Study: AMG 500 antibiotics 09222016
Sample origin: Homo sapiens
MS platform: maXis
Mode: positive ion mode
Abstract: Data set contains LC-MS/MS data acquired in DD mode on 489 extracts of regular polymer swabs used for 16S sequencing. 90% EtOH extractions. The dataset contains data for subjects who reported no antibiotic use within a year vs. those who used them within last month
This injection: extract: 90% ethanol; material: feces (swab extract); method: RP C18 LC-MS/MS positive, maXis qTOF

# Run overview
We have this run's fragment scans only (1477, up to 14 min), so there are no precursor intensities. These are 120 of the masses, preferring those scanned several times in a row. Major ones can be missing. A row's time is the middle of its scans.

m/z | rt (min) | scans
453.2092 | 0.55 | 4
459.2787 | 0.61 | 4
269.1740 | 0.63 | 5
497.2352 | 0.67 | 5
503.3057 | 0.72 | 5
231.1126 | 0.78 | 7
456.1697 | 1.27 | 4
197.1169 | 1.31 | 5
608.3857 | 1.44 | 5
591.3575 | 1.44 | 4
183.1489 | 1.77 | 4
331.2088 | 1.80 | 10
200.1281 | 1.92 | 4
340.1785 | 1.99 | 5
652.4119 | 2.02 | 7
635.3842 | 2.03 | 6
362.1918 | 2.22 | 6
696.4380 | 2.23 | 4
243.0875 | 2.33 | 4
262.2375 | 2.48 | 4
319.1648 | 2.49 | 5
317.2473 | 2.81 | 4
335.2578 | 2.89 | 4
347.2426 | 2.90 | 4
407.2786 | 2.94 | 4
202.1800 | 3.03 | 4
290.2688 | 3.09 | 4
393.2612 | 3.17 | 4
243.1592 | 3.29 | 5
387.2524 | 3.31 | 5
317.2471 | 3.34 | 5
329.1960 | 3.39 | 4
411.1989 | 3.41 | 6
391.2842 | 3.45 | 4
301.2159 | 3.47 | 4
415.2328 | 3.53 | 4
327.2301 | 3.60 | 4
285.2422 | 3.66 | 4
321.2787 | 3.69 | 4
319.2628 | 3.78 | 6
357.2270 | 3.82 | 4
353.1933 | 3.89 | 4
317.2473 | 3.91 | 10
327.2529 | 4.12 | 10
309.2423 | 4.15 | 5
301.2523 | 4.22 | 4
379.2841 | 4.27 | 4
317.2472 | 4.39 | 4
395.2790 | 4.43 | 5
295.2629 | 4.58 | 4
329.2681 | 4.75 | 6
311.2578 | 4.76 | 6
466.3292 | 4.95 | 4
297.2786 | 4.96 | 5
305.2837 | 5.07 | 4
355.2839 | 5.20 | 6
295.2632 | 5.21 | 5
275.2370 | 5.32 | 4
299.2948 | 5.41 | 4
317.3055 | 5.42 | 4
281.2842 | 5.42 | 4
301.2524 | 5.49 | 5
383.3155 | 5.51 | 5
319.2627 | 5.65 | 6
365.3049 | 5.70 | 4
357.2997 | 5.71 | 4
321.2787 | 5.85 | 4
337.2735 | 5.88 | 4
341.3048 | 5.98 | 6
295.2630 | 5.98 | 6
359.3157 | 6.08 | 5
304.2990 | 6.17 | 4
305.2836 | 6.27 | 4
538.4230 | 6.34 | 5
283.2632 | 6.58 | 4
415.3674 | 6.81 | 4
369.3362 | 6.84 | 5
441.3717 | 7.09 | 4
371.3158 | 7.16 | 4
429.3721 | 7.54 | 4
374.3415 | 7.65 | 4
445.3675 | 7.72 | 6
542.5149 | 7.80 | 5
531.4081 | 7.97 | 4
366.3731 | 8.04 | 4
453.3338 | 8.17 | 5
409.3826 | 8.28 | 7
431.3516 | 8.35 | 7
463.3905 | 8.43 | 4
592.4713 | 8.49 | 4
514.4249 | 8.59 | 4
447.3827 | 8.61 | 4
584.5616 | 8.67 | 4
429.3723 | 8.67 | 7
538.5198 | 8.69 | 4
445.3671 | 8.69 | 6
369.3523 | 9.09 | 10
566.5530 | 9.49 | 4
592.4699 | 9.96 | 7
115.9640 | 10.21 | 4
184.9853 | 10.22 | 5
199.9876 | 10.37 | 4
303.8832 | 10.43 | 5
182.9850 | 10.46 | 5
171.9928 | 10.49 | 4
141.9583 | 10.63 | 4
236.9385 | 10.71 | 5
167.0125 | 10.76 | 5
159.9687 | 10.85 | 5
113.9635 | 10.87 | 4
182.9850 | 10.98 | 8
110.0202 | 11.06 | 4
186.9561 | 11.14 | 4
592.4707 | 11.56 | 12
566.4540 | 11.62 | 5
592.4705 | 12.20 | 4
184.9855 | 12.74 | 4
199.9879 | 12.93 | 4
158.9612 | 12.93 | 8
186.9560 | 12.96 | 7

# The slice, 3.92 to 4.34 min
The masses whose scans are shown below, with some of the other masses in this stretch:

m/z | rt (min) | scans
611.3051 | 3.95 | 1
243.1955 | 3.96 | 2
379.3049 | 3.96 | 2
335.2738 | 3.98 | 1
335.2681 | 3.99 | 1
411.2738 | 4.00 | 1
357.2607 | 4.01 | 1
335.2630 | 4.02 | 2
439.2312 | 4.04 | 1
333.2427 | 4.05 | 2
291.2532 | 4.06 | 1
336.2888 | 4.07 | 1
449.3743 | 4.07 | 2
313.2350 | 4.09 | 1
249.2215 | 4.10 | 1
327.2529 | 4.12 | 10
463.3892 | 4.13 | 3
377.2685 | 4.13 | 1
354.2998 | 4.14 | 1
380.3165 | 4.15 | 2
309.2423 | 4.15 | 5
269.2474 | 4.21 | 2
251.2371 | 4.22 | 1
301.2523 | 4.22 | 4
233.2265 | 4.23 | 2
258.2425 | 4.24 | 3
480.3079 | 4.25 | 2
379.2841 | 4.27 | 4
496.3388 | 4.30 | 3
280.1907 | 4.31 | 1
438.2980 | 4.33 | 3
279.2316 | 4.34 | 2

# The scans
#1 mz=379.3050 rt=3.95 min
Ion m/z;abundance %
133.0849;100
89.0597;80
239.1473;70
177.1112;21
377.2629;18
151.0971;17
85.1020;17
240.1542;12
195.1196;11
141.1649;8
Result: Ion C20H43O6+, likely [M+H]+ of C20H42O6; structure open. Confidence 0.96.

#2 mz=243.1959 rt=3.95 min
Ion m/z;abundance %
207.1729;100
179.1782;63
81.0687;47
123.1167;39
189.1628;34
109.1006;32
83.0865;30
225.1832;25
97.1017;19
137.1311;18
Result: Ion C14H27O3+, likely [M+H]+ of C14H26O3; structure open. Confidence 0.97.

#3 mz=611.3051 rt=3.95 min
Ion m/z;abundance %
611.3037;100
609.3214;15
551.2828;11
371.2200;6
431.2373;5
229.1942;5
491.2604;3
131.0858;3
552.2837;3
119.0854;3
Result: Neutral losses: C2H4O2 to 551.2828. By mass alone: 131.0858 C10H11+, 119.0854 C9H11+.

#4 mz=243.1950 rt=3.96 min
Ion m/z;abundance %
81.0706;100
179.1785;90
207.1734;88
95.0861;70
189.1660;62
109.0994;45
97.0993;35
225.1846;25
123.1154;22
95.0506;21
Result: Neutral losses: H2O to 225.1846, 2 H2O to 207.1734, CH2O2 + H2O to 179.1785. By mass alone: 95.0861 C7H11+, 81.0706 C6H9+. Formula candidates: C14H27O3+, score 0.89. Top candidate: [M+H]+ of C14H26O3.

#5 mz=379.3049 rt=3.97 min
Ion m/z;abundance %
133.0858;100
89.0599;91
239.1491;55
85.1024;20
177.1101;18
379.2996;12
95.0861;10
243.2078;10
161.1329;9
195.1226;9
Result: Tentatively 2-[2-[2-[2-(2-decoxyethoxy)ethoxy]ethoxy]ethoxy]ethanol, CCCCCCCCCCOCCOCCOCCOCCOCCO or a related isomer (C20H42O6, [M+H]+). Confidence 0.58.

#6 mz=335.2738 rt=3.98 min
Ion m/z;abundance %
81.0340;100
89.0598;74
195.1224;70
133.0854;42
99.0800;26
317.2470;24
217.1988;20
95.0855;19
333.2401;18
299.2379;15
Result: By mass alone: 95.0855 C7H11+, 89.0598 C4H9O2+, 81.0340 C5H5O+. Often a marker: 89.0598 (polyethylene glycol unit); isomers are possible.

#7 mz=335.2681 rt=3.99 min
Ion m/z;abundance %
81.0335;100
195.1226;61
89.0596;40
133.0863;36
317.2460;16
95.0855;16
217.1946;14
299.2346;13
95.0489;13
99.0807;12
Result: By mass alone: 133.0863 C6H13O3+, 99.0807 C6H11O+, 95.0855 C7H11+, 89.0596 C4H9O2+, 81.0335 C5H5O+. Often a marker: 133.0863 (polyethylene glycol unit), 89.0596 (polyethylene glycol unit); isomers are possible.

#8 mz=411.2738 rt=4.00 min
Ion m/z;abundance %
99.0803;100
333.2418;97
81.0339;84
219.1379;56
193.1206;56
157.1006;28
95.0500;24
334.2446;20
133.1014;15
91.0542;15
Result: Best ion formula, uncertain: C23H39O6+. Confidence 0.83.

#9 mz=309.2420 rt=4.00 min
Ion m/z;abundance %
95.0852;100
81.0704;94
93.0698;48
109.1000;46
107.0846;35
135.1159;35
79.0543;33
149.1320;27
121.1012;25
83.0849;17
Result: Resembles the [M+H-H2O]+ spectrum of Avocadene 2-acetate (C=CCCCCCCCCCCCC(O)CC(CO)OC(C)=O, m/z 311.2581); the precursor differs by -H2. That gives C19H33O3+. Treat the relationship as a lead only.

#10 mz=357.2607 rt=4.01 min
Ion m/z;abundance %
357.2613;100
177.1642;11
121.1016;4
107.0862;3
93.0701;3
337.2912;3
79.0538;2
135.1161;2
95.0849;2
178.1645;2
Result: Ion C18H38NaO5+, likely [M+Na]+ of C18H38O5; structure open. Confidence 0.91. Likely class: Organooxygen compounds. This ion alone may not settle the call.

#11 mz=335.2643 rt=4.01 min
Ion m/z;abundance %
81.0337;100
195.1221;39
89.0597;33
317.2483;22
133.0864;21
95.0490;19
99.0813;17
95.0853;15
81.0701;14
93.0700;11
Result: By mass alone: 133.0864 C6H13O3+, 95.0853 C7H11+, 95.0490 C6H7O+, 89.0597 C4H9O2+, 81.0337 C5H5O+. Often a marker: 133.0864 (polyethylene glycol unit), 89.0597 (polyethylene glycol unit); isomers are possible.

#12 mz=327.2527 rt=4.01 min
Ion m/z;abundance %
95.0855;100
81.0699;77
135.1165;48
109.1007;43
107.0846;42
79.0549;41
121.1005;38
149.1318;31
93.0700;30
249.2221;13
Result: Ion C19H35O4+, likely [M+H]+ of C19H34O4; structure open. Confidence 0.81.

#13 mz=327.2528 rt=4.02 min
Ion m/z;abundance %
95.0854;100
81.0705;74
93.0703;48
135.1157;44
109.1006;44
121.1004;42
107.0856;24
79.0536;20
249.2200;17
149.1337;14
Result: Ion C19H35O4+, likely [M+H]+ of C19H34O4; structure open. Confidence 0.82.

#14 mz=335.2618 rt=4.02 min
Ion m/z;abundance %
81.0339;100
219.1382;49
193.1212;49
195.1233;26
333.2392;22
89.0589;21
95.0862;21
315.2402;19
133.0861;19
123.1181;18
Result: By mass alone: 133.0861 C6H13O3+, 95.0862 C7H11+, 89.0589 C4H9O2+, 81.0339 C5H5O+. Often a marker: 133.0861 (polyethylene glycol unit), 89.0589 (polyethylene glycol unit); isomers are possible.

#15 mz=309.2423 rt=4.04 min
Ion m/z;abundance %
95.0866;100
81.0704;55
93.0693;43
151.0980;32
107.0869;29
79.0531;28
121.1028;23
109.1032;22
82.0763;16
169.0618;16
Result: Elutes with scan 12, and the two masses fit one molecule, C19H34O4, as [M+H]+ there and [M+H-H2O]+ here. That would make the ion C19H33O3+.

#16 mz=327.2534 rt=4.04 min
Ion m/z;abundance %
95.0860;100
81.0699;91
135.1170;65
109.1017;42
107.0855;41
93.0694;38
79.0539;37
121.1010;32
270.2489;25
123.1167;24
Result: Level 3: related to the [M+H-H2O]+ ion of Avocadene 1-acetate, C=CCCCCCCCCCCCC(O)CC(O)COC(C)=O, with +O (+15.9949 Da). Ion formula C19H35O4+. The formula is firmer than the structure.

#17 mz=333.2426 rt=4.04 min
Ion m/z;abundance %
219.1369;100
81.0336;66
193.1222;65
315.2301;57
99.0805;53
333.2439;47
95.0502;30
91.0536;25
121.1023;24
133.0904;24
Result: Composition C21H33O3+; not identified further. Confidence 0.98.
Ranked candidates for C21H32O3 [M+H]+:
- CC1C(=O)C2C(C)(C)CCCC2(C)C(O)(CCc2ccoc2)C1C, p=0.07
- 14-(furan-3-yl)-3,7,11-trimethyltetradeca-7,10-dienoic acid, CC(=CCC=C(C)CCCC(C)CC(=O)O)CCCc1ccoc1, p=0.06
- something else, p=0.87

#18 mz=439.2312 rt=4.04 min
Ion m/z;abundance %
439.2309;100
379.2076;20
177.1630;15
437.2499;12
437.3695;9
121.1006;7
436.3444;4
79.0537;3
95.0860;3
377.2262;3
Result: Ion C21H36NaO8+, likely [M+Na]+ of C21H36O8; structure open. Confidence 0.94.

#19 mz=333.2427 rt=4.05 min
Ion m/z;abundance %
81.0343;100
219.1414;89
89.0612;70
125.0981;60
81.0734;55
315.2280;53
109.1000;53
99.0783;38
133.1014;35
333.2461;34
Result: Best ion formula, uncertain: C21H33O3+. Much of the strong signal is not assigned to this ion.

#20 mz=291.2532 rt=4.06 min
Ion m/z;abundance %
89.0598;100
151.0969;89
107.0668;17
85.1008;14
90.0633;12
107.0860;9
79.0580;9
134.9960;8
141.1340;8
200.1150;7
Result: Ion C16H35O4+, likely [M+H]+ of C16H34O4; structure open. This scan alone may not settle the call. Confidence 0.87.
Ranked candidates for C16H34O4 [M+H]+:
- 2-[2-(2-decoxyethoxy)ethoxy]ethanol, CCCCCCCCCCOCCOCCOCCO, p=0.28
- something else, p=0.72

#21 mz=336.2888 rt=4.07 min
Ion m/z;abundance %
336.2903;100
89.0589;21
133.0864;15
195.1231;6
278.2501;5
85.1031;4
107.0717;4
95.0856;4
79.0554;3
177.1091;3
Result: Best ion formula, uncertain: C21H38NO2+.

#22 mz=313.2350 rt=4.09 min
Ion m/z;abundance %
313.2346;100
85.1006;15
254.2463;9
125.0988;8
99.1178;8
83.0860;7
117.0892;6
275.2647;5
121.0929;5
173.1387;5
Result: Elutes with scan 20, and the two masses fit one molecule, C16H34O4, as [M+H]+ there and [M+Na]+ here. That would make the ion C16H34NaO4+.

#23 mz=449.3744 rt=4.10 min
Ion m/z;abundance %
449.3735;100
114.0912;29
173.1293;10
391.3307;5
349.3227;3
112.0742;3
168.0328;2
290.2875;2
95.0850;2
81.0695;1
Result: By mass alone: 114.0912 C6H12NO+, 95.0850 C7H11+.

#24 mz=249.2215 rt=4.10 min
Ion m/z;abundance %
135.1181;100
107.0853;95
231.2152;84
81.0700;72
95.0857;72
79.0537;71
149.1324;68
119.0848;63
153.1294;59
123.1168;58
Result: By mass alone: 149.1324 C11H17+, 107.0853 C8H11+, 95.0857 C7H11+, 81.0700 C6H9+, 79.0537 C6H7+.

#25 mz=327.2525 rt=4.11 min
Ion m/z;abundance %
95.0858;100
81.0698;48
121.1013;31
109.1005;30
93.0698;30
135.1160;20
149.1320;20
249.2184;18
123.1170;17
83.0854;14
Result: Ion C19H35O4+, likely [M+H]+ of C19H34O4; structure open. Confidence 0.81.

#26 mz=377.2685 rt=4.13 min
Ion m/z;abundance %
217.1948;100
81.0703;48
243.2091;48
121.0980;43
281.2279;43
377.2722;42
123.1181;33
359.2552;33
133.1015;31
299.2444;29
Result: Composition C23H37O4+; not identified further.

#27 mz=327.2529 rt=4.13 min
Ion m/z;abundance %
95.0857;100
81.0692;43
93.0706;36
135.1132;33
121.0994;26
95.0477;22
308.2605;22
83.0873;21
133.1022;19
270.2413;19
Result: Composition C19H35O4+; not identified further.

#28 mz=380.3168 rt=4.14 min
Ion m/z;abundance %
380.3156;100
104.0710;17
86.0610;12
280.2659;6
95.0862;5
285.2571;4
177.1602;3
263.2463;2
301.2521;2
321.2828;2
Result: Ion C23H42NO3+, likely [M+H]+ of C23H41NO3; structure open. Confidence 0.76.

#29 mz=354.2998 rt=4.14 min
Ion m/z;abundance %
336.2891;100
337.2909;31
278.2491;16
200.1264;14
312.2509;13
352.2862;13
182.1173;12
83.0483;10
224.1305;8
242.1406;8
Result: Neutral losses: H2O to 336.2891. Ion C21H40NO3+, likely [M+H]+ of C21H39NO3; structure open. Confidence 0.75.

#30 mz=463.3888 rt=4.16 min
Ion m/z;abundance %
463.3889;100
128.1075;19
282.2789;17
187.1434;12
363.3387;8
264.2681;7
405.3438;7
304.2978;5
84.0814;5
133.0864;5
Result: Best ion formula, uncertain: C28H51N2O3+. Confidence 0.59.

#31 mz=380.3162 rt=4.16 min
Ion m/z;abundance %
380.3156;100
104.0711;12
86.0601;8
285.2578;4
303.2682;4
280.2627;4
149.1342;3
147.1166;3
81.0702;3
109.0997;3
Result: Probably FA 19:2 amide of gamma-aminobutyric acid, C23H41NO3, as [M+H]+. Confidence 0.75.

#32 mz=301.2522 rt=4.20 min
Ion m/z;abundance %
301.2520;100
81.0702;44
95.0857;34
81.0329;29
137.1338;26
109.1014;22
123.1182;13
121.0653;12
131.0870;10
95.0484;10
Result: Composition C21H33O+; not identified further. This scan alone may not settle the call. Confidence 0.96.

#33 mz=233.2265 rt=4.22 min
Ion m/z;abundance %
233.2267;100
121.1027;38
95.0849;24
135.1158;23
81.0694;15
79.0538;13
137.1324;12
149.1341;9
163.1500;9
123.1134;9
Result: Composition C17H29+; not identified further. Possibly formed in the source. Confidence 0.98.

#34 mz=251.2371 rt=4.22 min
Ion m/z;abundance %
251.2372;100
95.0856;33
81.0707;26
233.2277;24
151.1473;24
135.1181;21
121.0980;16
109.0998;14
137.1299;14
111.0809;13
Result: Composition C17H31O+; not identified further. This ion alone may not settle the call.

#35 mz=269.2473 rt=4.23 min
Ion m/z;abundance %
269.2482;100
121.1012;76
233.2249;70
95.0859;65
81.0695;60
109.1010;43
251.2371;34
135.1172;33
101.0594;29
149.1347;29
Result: Composition C17H33O2+; not identified further. Confidence 1.00.

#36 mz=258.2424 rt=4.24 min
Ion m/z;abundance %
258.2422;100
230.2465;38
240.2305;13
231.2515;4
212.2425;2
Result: Neutral losses: H2O to 240.2305, CO to 230.2465. Best ion formula, uncertain: C15H32NO2+. This scan alone may not settle the call. Confidence 0.75.

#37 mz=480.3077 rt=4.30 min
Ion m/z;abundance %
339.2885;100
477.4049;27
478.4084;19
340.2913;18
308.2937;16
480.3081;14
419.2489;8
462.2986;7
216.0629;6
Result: Level 3: LPE 18:1 | C23H46NO7P | [M+H]+. Double-bond position and branching are not determined.

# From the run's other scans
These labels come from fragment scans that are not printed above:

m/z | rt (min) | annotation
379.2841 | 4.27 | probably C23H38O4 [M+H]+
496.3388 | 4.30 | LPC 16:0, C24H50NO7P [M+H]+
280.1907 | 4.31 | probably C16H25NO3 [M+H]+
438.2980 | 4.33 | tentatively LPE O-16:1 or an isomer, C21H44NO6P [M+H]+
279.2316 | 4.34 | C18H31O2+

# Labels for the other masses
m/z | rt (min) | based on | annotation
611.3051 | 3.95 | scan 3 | unknown
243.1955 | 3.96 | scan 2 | probably C14H26O3 [M+H]+
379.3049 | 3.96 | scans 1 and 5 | tentatively 2-[2-[2-[2-(2-decoxyethoxy)ethoxy]ethoxy]ethoxy]ethanol or an isomer, C20H42O6 [M+H]+, usually a lab contaminant
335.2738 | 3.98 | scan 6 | unknown
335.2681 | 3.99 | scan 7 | unknown
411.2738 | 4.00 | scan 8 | tentatively C23H39O6+
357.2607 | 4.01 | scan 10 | probably C18H38O5 [M+Na]+
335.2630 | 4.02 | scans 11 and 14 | unknown
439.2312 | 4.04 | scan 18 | probably C21H36O8 [M+Na]+
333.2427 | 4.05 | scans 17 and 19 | C21H33O3+
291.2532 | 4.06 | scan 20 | probably C16H34O4 [M+H]+
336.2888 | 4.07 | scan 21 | tentatively C21H38NO2+
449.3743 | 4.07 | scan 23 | unknown
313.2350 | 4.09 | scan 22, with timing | probably [M+Na]+ of the molecule that gives 291.2532 (C16H34O4)
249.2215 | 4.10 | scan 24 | unknown
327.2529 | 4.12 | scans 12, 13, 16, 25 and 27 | probably C19H34O4 [M+H]+
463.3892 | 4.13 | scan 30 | tentatively C28H51N2O3+
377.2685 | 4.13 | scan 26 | probably C23H37O4+
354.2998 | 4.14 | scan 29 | probably C21H39NO3 [M+H]+
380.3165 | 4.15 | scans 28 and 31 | likely FA 19:2 amide of gamma-aminobutyric acid, C23H41NO3 [M+H]+
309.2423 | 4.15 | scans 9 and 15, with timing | probably [M+H-H2O]+ of the molecule that gives 327.2529 (C19H34O4)
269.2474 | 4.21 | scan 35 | C17H33O2+
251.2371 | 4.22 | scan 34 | probably C17H31O+
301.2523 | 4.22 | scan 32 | probably C21H33O+
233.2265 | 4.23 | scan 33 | probably C17H29+
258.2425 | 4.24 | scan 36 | tentatively C15H32NO2+
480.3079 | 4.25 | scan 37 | LPE 18:1, C23H46NO7P [M+H]+

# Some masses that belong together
- At 4.06 min, 2 masses probably come from one molecule, C16H34O4: 291.2532 [M+H]+ and 313.2350 [M+Na]+.
- At 4.12 min, 2 masses probably come from one molecule, C19H34O4: 327.2529 [M+H]+ and 309.2423 [M+H-H2O]+.